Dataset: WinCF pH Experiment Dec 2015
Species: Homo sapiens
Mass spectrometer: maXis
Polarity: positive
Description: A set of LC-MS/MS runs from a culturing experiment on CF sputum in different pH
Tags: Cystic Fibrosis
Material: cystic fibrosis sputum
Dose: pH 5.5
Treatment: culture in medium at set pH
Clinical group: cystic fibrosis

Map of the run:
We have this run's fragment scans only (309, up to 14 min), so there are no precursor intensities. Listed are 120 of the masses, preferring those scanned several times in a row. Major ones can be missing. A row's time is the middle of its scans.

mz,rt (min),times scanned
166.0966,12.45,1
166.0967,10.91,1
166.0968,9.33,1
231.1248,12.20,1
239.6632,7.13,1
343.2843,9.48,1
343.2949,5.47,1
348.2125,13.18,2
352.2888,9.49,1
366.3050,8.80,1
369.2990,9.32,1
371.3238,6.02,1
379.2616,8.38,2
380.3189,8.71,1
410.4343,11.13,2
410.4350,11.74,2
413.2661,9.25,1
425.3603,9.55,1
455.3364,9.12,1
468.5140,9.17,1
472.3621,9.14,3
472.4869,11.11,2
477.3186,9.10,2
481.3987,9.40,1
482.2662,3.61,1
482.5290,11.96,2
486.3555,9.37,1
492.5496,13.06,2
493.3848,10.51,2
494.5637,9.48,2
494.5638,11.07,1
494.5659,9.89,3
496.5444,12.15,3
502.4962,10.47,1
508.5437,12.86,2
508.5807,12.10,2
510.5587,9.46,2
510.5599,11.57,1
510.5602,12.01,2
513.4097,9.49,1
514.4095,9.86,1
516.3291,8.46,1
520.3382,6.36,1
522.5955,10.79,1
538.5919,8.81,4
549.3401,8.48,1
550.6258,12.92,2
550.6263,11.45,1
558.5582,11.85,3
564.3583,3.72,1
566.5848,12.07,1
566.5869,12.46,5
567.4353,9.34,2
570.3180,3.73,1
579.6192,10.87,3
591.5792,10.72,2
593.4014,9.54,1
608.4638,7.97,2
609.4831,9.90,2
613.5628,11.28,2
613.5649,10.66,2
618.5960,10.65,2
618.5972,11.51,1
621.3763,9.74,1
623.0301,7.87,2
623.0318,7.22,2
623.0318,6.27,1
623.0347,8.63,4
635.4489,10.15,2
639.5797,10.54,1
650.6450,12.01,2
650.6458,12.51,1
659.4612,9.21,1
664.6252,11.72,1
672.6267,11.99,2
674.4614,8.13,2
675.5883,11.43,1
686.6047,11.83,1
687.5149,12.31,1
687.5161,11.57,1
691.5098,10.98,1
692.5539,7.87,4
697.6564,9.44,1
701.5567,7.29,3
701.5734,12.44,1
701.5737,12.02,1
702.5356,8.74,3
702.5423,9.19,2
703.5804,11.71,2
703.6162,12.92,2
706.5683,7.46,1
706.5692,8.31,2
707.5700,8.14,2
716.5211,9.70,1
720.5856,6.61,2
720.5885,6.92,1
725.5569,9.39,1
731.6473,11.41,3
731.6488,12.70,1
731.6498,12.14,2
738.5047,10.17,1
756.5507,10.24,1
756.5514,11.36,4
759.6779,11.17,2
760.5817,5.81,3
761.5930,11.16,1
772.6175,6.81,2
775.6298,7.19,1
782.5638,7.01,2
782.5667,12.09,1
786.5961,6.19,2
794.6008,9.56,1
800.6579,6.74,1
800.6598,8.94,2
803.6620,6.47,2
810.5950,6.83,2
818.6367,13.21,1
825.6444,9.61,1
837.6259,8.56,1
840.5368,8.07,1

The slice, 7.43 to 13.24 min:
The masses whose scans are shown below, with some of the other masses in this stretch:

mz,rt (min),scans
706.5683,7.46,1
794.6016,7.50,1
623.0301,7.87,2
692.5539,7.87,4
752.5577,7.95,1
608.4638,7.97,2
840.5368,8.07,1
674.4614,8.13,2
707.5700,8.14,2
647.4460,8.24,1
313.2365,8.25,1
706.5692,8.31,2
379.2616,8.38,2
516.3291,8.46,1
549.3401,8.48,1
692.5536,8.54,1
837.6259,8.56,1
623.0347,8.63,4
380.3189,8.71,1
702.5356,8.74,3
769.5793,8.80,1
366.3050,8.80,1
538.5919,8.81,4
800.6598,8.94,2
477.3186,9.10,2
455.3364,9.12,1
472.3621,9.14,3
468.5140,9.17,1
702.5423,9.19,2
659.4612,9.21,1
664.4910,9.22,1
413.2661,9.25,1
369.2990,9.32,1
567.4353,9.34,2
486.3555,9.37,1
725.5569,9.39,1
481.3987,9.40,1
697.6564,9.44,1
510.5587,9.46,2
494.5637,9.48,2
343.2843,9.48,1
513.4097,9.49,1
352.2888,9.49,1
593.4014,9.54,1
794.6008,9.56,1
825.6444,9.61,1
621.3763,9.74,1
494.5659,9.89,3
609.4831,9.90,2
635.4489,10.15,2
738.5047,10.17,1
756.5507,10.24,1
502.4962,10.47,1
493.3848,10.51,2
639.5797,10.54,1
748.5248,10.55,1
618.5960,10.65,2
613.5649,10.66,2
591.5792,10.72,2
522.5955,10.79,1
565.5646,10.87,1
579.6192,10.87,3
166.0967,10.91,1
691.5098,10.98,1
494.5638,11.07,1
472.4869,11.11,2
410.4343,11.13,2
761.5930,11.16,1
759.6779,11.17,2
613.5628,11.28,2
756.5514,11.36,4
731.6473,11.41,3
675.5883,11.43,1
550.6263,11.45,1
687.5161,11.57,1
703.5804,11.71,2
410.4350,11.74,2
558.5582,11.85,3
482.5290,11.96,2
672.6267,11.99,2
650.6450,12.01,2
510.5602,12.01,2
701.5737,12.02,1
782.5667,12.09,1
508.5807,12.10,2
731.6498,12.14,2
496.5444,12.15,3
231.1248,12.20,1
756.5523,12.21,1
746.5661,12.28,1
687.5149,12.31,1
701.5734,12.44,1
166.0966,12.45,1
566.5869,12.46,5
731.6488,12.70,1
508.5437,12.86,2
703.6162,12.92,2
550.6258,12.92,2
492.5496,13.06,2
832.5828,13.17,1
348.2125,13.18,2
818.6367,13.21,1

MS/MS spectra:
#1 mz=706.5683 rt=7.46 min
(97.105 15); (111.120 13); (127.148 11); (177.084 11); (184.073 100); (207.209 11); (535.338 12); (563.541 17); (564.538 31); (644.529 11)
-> [M+H]+ of PC O-31:0, C39H80NO7P (rule-based lipid annotation).
Fragment ions:
127.148 C9H19+
207.209 C15H27+
563.541 C37H71O3+

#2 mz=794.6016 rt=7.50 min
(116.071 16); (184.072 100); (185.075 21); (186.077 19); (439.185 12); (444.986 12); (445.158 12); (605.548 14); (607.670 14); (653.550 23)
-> Lipid: PC O-38:5 (C46H84NO7P, [M+H]+). Only the total of carbons and double bonds is known.
Fragment ions:
605.548 C39H73O4+

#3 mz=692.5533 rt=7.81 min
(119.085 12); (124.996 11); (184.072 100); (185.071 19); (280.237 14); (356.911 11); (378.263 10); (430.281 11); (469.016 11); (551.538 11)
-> Best ion formula, uncertain: C38H79NO7P+. Confidence 0.74. Class: Glycerophospholipids.
Fragment ions:
119.085 C9H11+
378.263 C22H36NO4+
551.538 C36H71O3+

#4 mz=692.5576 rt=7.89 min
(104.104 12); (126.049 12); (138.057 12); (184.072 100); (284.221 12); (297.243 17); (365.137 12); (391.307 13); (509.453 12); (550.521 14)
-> Level 3: PC O-30:0 | C38H78NO7P | [M+H]+. Only the total of carbons and double bonds is known.
Fragment ions:
284.221 C16H30NO3+
297.243 C18H33O3+
509.453 C32H61O4+

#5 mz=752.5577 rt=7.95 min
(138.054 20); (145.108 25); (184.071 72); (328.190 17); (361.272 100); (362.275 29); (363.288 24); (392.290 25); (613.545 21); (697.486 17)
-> Best ion formula, uncertain: C43H79NO7P+. Confidence 0.57. Class: Glycerophospholipids.
Fragment ions:
138.054 C7H8NO2+
328.190 C20H26NO3+
361.272 C23H37O3+
363.288 C23H39O3+
392.290 C20H43NO4P+

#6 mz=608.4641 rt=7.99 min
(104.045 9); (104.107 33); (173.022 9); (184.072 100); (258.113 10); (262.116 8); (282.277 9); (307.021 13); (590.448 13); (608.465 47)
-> Fragments are those of a lysophosphatidylcholine. Mass fits LPC 24:0, C32H66NO7P, as [M+H]+. Branching and the place of the chain on the backbone are not determined.
Fragment ions:
104.107 C5H14NO+
282.277 C18H36NO+
590.448 C32H65NO6P+ (loss of H2O)
608.465 precursor

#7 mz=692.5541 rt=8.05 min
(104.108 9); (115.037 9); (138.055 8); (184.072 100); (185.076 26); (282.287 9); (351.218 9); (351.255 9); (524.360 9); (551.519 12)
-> ether phosphatidylcholine; PC O-30:0; C38H78NO7P; [M+H]+. Only the total of carbons and double bonds is known.
Fragment ions:
138.055 C7H8NO2+

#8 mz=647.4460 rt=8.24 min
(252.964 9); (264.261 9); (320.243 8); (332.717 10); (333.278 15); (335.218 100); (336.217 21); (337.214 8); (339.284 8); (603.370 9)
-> Best ion formula, uncertain: C36H64NaO8+. Confidence 0.66.
Fragment ions:
333.278 C22H37O2+
335.218 C18H32NaO4+
339.284 C19H40NaO3+

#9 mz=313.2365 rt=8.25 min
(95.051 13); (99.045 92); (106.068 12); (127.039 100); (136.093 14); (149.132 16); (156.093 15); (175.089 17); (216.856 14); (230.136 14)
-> Best ion formula, uncertain: C18H33O4+.

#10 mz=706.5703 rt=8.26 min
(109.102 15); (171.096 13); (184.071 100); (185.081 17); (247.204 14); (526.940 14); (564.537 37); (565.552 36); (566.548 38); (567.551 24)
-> Level 4: C39H81NO7P+.
Fragment ions:
185.081 C9H13O4+
247.204 C17H27O+
565.552 C37H73O3+
566.548 C36H72NO3+

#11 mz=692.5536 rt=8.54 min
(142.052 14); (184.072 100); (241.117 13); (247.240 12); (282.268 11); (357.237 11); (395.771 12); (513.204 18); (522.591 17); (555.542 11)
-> Best ion formula, uncertain: C38H79NO7P+. Confidence 0.75. Class: Glycerophospholipids.
Fragment ions:
241.117 C9H22O5P+
247.240 C18H31+
357.237 C16H38O6P+

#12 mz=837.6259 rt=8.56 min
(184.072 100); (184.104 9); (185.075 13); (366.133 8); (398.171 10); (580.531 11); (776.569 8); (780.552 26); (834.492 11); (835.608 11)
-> Probably PC 36:1;O2, C44H86NO10P, as [M+NH4]+. Confidence 0.73.

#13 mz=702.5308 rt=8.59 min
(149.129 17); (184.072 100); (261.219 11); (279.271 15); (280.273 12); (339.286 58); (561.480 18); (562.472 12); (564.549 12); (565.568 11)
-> No confident formula. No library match.

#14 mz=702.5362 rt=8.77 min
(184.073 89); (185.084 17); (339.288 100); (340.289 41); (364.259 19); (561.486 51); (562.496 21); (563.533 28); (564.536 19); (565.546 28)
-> Best ion formula, uncertain: C39H77NO7P+. Confidence 0.57. Class: Glycerophospholipids.
Fragment ions:
185.084 C12H11NO+•
339.288 C21H39O3+
364.259 C18H39NO4P+
561.486 C36H65O4+
562.496 C32H69NO4P+

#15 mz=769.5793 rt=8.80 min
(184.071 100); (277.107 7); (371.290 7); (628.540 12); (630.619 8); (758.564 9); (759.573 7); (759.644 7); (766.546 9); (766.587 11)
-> Best ion formula, uncertain: C43H82N2O7P+.

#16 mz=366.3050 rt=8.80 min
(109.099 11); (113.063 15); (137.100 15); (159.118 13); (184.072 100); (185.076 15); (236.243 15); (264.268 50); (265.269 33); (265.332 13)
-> No confident formula. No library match.

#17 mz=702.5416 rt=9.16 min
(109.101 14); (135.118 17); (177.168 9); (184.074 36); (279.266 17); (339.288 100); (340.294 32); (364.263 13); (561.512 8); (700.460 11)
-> Composition C39H77NO7P+; not identified further. Confidence 0.98. Class: Glycerophospholipids.
Fragment ions:
109.101 C8H13+
279.266 C19H35O+
339.288 C21H39O3+
364.263 C25H34NO+

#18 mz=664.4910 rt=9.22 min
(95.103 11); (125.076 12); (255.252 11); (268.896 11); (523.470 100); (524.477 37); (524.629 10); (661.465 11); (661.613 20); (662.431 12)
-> PE 30:0, C35H70NO8P, [M+H]+; phosphatidylethanolamine by its class-specific fragments.
Fragment ions:
523.470 C33H63O4+

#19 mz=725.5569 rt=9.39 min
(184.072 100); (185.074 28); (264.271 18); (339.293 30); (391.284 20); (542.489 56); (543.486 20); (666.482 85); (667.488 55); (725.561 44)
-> Mass differences fit C3H9N to 666.482. No confident formula. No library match.

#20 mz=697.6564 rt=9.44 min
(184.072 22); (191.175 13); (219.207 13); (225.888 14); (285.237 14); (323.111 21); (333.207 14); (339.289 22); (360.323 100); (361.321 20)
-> Formula candidates: C46H85N2O2+ 0.63. If C46H85N2O2+: assigned ions: 361.321 C23H41N2O+, 360.323 C24H42NO+, 219.207 C11H27N2O2+, 191.175 C9H23N2O2+. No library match.

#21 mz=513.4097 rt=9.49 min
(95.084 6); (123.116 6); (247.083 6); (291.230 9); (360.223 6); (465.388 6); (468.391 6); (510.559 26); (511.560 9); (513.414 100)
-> Mass differences fit CH3NO to 468.391. Small ions: 123.116 C9H15+. No confident formula. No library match.

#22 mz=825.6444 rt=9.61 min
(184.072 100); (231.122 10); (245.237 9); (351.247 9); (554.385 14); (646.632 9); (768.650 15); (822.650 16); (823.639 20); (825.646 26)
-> Best ion formula, uncertain: C47H90N2O7P+.
Fragment ions:
554.385 C30H55N2O5P+•
825.646 precursor

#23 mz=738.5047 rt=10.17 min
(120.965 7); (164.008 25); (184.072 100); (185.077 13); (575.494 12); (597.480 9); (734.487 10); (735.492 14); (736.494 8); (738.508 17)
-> Best ion formula, uncertain: C41H73NO8P+. Confidence 0.74. Class: Glycerophospholipids.

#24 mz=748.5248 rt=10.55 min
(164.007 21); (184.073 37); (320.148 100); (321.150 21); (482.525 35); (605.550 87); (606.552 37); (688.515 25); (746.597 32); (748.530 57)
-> Best ion formula, uncertain: C43H75NO7P+.

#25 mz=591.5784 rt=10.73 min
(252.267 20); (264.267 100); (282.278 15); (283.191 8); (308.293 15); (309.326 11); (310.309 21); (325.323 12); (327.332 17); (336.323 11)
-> Likely formula C38H74N2O2 ([M+H]+, ion C38H75N2O2+). Confidence 0.80.
Candidates for C38H74N2O2 [M+H]+, with the chance of each:
N-[2-[[(Z)-octadec-9-enoyl]amino]ethyl]octadecanamide, CCCCCCCCC=CCCCCCCCC(=O)NCCNC(=O)CCCCCCCCCCCCCCCCC 20%
CCCCCCCCCCCCCC=CC(O)C(CN1CCCC1)NC(=O)CCCCCCCCCCCCCCC 14%
none of these 66%
Fragment ions:
252.267 C17H34N+
264.267 C18H34N+
282.278 C18H36NO+
308.293 C20H38NO+
309.326 C20H41N2+
310.309 C20H40NO+
336.323 C22H42NO+

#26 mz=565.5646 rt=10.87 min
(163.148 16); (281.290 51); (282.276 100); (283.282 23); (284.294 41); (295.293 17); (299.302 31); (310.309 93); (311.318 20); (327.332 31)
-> Best ion formula, uncertain: C36H73N2O2+.

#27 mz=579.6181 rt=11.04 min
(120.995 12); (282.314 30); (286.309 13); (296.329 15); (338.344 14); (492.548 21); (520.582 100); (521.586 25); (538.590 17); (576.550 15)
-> Formula candidates: C38H79N2O+ 0.21. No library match.

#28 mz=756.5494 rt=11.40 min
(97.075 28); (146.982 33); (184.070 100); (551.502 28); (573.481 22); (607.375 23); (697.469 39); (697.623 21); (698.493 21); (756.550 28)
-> Best ion formula, uncertain: C42H79NO8P+.

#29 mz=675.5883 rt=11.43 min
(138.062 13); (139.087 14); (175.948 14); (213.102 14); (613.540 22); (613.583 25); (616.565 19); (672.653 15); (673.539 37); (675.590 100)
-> Best ion formula, uncertain: C43H79O5+. A better scan would help confirm this. Much of the strong signal is not assigned to this ion.

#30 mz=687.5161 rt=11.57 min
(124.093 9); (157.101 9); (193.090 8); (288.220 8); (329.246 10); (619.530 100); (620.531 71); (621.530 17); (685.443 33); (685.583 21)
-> Small ions: 157.101 C12H13+. No confident formula. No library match.

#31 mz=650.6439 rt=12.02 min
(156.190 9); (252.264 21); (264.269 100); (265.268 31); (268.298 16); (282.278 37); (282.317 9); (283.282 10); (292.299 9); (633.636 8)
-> [M+H]+ of Cer 18:1;O2/24:0, C42H83NO3 (rule-based lipid annotation). Double-bond positions are not determined.
Fragment ions:
264.269 C18H34N+
268.298 C18H38N+
282.278 C18H36NO+
292.299 C20H38N+

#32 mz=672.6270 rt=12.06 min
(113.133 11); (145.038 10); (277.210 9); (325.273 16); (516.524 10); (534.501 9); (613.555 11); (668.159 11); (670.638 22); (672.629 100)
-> Comes out with scan 31, and together they fit one molecule, C42H83NO3, as [M+H]+ there and [M+Na]+ here. The ion is then C42H83NNaO3+.

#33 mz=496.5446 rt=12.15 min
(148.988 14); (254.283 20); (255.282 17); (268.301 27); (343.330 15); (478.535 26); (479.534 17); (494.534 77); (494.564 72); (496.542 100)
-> Mass differences fit H2O to 478.535. No confident formula. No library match.

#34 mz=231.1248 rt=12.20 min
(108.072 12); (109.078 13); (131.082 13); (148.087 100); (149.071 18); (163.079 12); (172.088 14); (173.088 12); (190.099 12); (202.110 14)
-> No confident formula. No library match.

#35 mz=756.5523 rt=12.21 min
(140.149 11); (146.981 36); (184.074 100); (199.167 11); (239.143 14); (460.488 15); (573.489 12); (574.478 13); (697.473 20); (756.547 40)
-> Probably PC 34:3, C42H78NO8P, as [M+H]+. Confidence 0.74.
Fragment ions:
199.167 C12H23O2+
239.143 C17H19O+
460.488 C32H62N+
697.473 C39H70O8P+ (loss of C3H9N)
756.547 precursor

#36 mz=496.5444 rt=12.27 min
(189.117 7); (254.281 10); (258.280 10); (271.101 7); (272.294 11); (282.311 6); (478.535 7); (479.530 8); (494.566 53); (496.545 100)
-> Mass differences fit H2O to 478.535. No confident formula. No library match.

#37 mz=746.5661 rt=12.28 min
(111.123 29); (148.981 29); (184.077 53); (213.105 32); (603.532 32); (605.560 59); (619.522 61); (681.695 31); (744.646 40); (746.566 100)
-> Probably PC 33:1, C41H80NO8P, as [M+H]+.

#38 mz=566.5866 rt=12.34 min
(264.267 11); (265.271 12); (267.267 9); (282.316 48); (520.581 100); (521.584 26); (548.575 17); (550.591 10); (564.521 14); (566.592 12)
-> Likely formula C37H75NO2 ([M+H]+, ion C37H76NO2+). A better scan would help confirm this. Confidence 0.81.
Candidates for C37H75NO2 [M+H]+, with the chance of each:
CCCCCCCCCCCCCCCCCCCCCCCCCCCCCCCCCCCNCC(=O)O (in silico) 5%
2-[di(heptadecyl)amino]propanoic acid, CCCCCCCCCCCCCCCCCN(CCCCCCCCCCCCCCCCC)C(C)C(=O)O 4%
CCCCCCCCCCCCCCCCCCNC(CCCCCCCCCCCCCCCCC)C(=O)O (in silico) 3%
none of these 88%
Fragment ions:
264.267 C18H34N+
267.267 C18H35O+
282.316 C19H40N+
520.581 C36H74N+ (loss of CH2O2)
548.575 C37H74NO+ (loss of H2O)

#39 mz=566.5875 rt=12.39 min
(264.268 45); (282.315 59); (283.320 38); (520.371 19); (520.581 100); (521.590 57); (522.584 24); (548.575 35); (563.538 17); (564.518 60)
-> Likely formula C37H75NO2 ([M+H]+, ion C37H76NO2+). A better scan would help confirm this. Confidence 0.84.
Candidates for C37H75NO2 [M+H]+, with the chance of each:
CCCCCCCCCCCCCCCCCCCCCCCCCCCCCCCCCCCNCC(=O)O (in silico) 5%
2-[di(heptadecyl)amino]propanoic acid, CCCCCCCCCCCCCCCCCN(CCCCCCCCCCCCCCCCC)C(C)C(=O)O 4%
CCCCCCCCCCCCCCCCCCNC(CCCCCCCCCCCCCCCCC)C(=O)O (in silico) 3%
none of these 88%
Fragment ions:
264.268 C18H34N+
282.315 C19H40N+
520.581 C36H74N+ (loss of CH2O2)
548.575 C37H74NO+ (loss of H2O)

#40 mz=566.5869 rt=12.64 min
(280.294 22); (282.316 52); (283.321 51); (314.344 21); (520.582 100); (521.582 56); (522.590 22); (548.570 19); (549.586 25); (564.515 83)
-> Best ion formula, uncertain: C37H76NO2+. A better scan would help confirm this.

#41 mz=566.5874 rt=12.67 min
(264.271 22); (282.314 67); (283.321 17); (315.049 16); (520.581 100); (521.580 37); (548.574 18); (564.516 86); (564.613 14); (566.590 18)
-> Best ion formula, uncertain: C37H76NO2+. A better scan would help confirm this.

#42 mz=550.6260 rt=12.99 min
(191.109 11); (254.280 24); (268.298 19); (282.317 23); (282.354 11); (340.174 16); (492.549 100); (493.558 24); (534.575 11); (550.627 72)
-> Best ion formula, uncertain: C38H80N+. Confidence 0.85. Class: Organonitrogen compounds.
Fragment ions:
268.298 C18H38N+
492.549 C34H70N+ (loss of C4H10)
550.627 precursor

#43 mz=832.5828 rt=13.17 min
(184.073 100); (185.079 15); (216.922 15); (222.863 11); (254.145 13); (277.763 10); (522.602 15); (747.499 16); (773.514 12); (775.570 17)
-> Probably PC 40:7, C48H82NO8P, as [M+H]+. Confidence 0.74.
Fragment ions:
773.514 C45H74O8P+ (loss of C3H9N)

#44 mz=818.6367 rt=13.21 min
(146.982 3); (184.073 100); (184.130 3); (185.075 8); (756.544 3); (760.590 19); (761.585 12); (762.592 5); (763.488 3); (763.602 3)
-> Best ion formula, uncertain: C49H89NO6P+.
Fragment ions:
761.585 C46H82O6P+ (loss of C3H7N)

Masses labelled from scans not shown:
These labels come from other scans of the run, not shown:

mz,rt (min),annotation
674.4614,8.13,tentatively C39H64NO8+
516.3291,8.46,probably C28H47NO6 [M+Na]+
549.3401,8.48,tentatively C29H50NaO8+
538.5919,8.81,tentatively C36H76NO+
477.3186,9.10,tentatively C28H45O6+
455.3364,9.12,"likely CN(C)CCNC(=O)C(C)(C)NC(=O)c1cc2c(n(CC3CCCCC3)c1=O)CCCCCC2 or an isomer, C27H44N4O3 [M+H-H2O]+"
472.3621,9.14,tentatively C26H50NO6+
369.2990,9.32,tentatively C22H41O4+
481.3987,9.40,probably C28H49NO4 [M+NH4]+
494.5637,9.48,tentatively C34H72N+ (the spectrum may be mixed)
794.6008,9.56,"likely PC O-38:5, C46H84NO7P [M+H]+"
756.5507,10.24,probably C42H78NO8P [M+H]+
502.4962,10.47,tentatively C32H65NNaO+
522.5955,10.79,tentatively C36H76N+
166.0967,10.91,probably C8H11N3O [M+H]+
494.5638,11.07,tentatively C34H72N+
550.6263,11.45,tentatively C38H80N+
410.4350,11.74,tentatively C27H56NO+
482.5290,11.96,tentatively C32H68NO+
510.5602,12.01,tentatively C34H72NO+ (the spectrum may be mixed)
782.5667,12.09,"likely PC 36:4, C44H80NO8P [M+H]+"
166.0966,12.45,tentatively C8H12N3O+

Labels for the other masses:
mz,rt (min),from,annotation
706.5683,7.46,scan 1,"PC O-31:0, C39H80NO7P [M+H]+"
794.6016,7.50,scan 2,"PC O-38:5, C46H84NO7P [M+H]+"
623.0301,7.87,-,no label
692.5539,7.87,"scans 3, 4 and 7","PC O-30:0, C38H78NO7P [M+H]+"
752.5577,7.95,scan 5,tentatively C43H79NO7P+
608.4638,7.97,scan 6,"LPC 24:0, C32H66NO7P [M+H]+"
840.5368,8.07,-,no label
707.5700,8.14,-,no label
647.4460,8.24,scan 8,tentatively C36H64NaO8+
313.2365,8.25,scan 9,tentatively C18H33O4+
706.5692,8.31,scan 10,C39H81NO7P+
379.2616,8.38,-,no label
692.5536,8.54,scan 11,tentatively C38H79NO7P+
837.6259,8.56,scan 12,"likely PC 36:1;O2, C44H86NO10P [M+NH4]+"
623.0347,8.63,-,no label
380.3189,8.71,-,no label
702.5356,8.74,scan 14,tentatively C39H77NO7P+
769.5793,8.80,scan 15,tentatively C43H82N2O7P+
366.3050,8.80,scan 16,no label
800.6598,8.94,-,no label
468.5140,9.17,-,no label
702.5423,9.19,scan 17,C39H77NO7P+
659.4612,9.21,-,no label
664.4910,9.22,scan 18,"PE 30:0, C35H70NO8P [M+H]+"
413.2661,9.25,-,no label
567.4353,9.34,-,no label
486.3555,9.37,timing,probably [M+Na]+ of the molecule that gives 481.3987 (C28H49NO4)
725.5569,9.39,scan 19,no label
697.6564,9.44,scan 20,no label
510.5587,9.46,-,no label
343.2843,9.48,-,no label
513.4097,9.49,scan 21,no label
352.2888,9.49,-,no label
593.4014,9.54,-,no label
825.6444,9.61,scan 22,tentatively C47H90N2O7P+
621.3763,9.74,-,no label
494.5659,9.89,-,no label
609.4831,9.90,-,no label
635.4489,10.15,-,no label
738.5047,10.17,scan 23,tentatively C41H73NO8P+
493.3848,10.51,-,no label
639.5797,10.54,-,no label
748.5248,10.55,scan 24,tentatively C43H75NO7P+
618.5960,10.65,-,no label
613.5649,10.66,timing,probably [M+Na]+ of the molecule that gives 591.5792 (C38H74N2O2)
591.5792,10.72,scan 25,probably C38H74N2O2 [M+H]+
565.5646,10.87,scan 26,tentatively C36H73N2O2+
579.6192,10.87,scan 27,no label
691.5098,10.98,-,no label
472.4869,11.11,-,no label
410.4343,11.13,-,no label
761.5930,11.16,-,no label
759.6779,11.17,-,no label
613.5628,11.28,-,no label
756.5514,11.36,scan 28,tentatively C42H79NO8P+
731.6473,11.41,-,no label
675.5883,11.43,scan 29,tentatively C43H79O5+ (the spectrum may be mixed)
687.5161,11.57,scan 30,no label
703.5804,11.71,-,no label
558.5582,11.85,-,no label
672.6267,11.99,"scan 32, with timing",probably [M+Na]+ of the molecule that gives 650.6450 (Cer 18:1;O2/24:0)
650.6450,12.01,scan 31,"Cer 18:1;O2/24:0, C42H83NO3 [M+H]+"
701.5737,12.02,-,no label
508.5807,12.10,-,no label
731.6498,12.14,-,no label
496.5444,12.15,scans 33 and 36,no label
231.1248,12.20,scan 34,no label
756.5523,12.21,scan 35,"likely PC 34:3, C42H78NO8P [M+H]+"
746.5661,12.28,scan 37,"likely PC 33:1, C41H80NO8P [M+H]+"
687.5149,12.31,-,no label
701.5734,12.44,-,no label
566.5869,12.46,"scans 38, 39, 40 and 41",probably C37H75NO2 [M+H]+
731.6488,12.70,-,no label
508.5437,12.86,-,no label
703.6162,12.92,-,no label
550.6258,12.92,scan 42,tentatively C38H80N+
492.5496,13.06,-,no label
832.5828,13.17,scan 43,"likely PC 40:7, C48H82NO8P [M+H]+"
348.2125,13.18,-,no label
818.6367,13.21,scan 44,tentatively C49H89NO6P+

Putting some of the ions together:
- At 9.40 min, 2 masses probably come from one molecule, C28H49NO4: 481.3987 [M+NH4]+ and 486.3555 [M+Na]+.
- At 10.72 min, 2 masses probably come from one molecule, C38H74N2O2: 591.5792 [M+H]+ and 613.5649 [M+Na]+.
- At 12.01 min, 2 masses probably come from one molecule, Cer 18:1;O2/24:0 (C42H83NO3): 650.6450 [M+H]+ and 672.6267 [M+Na]+.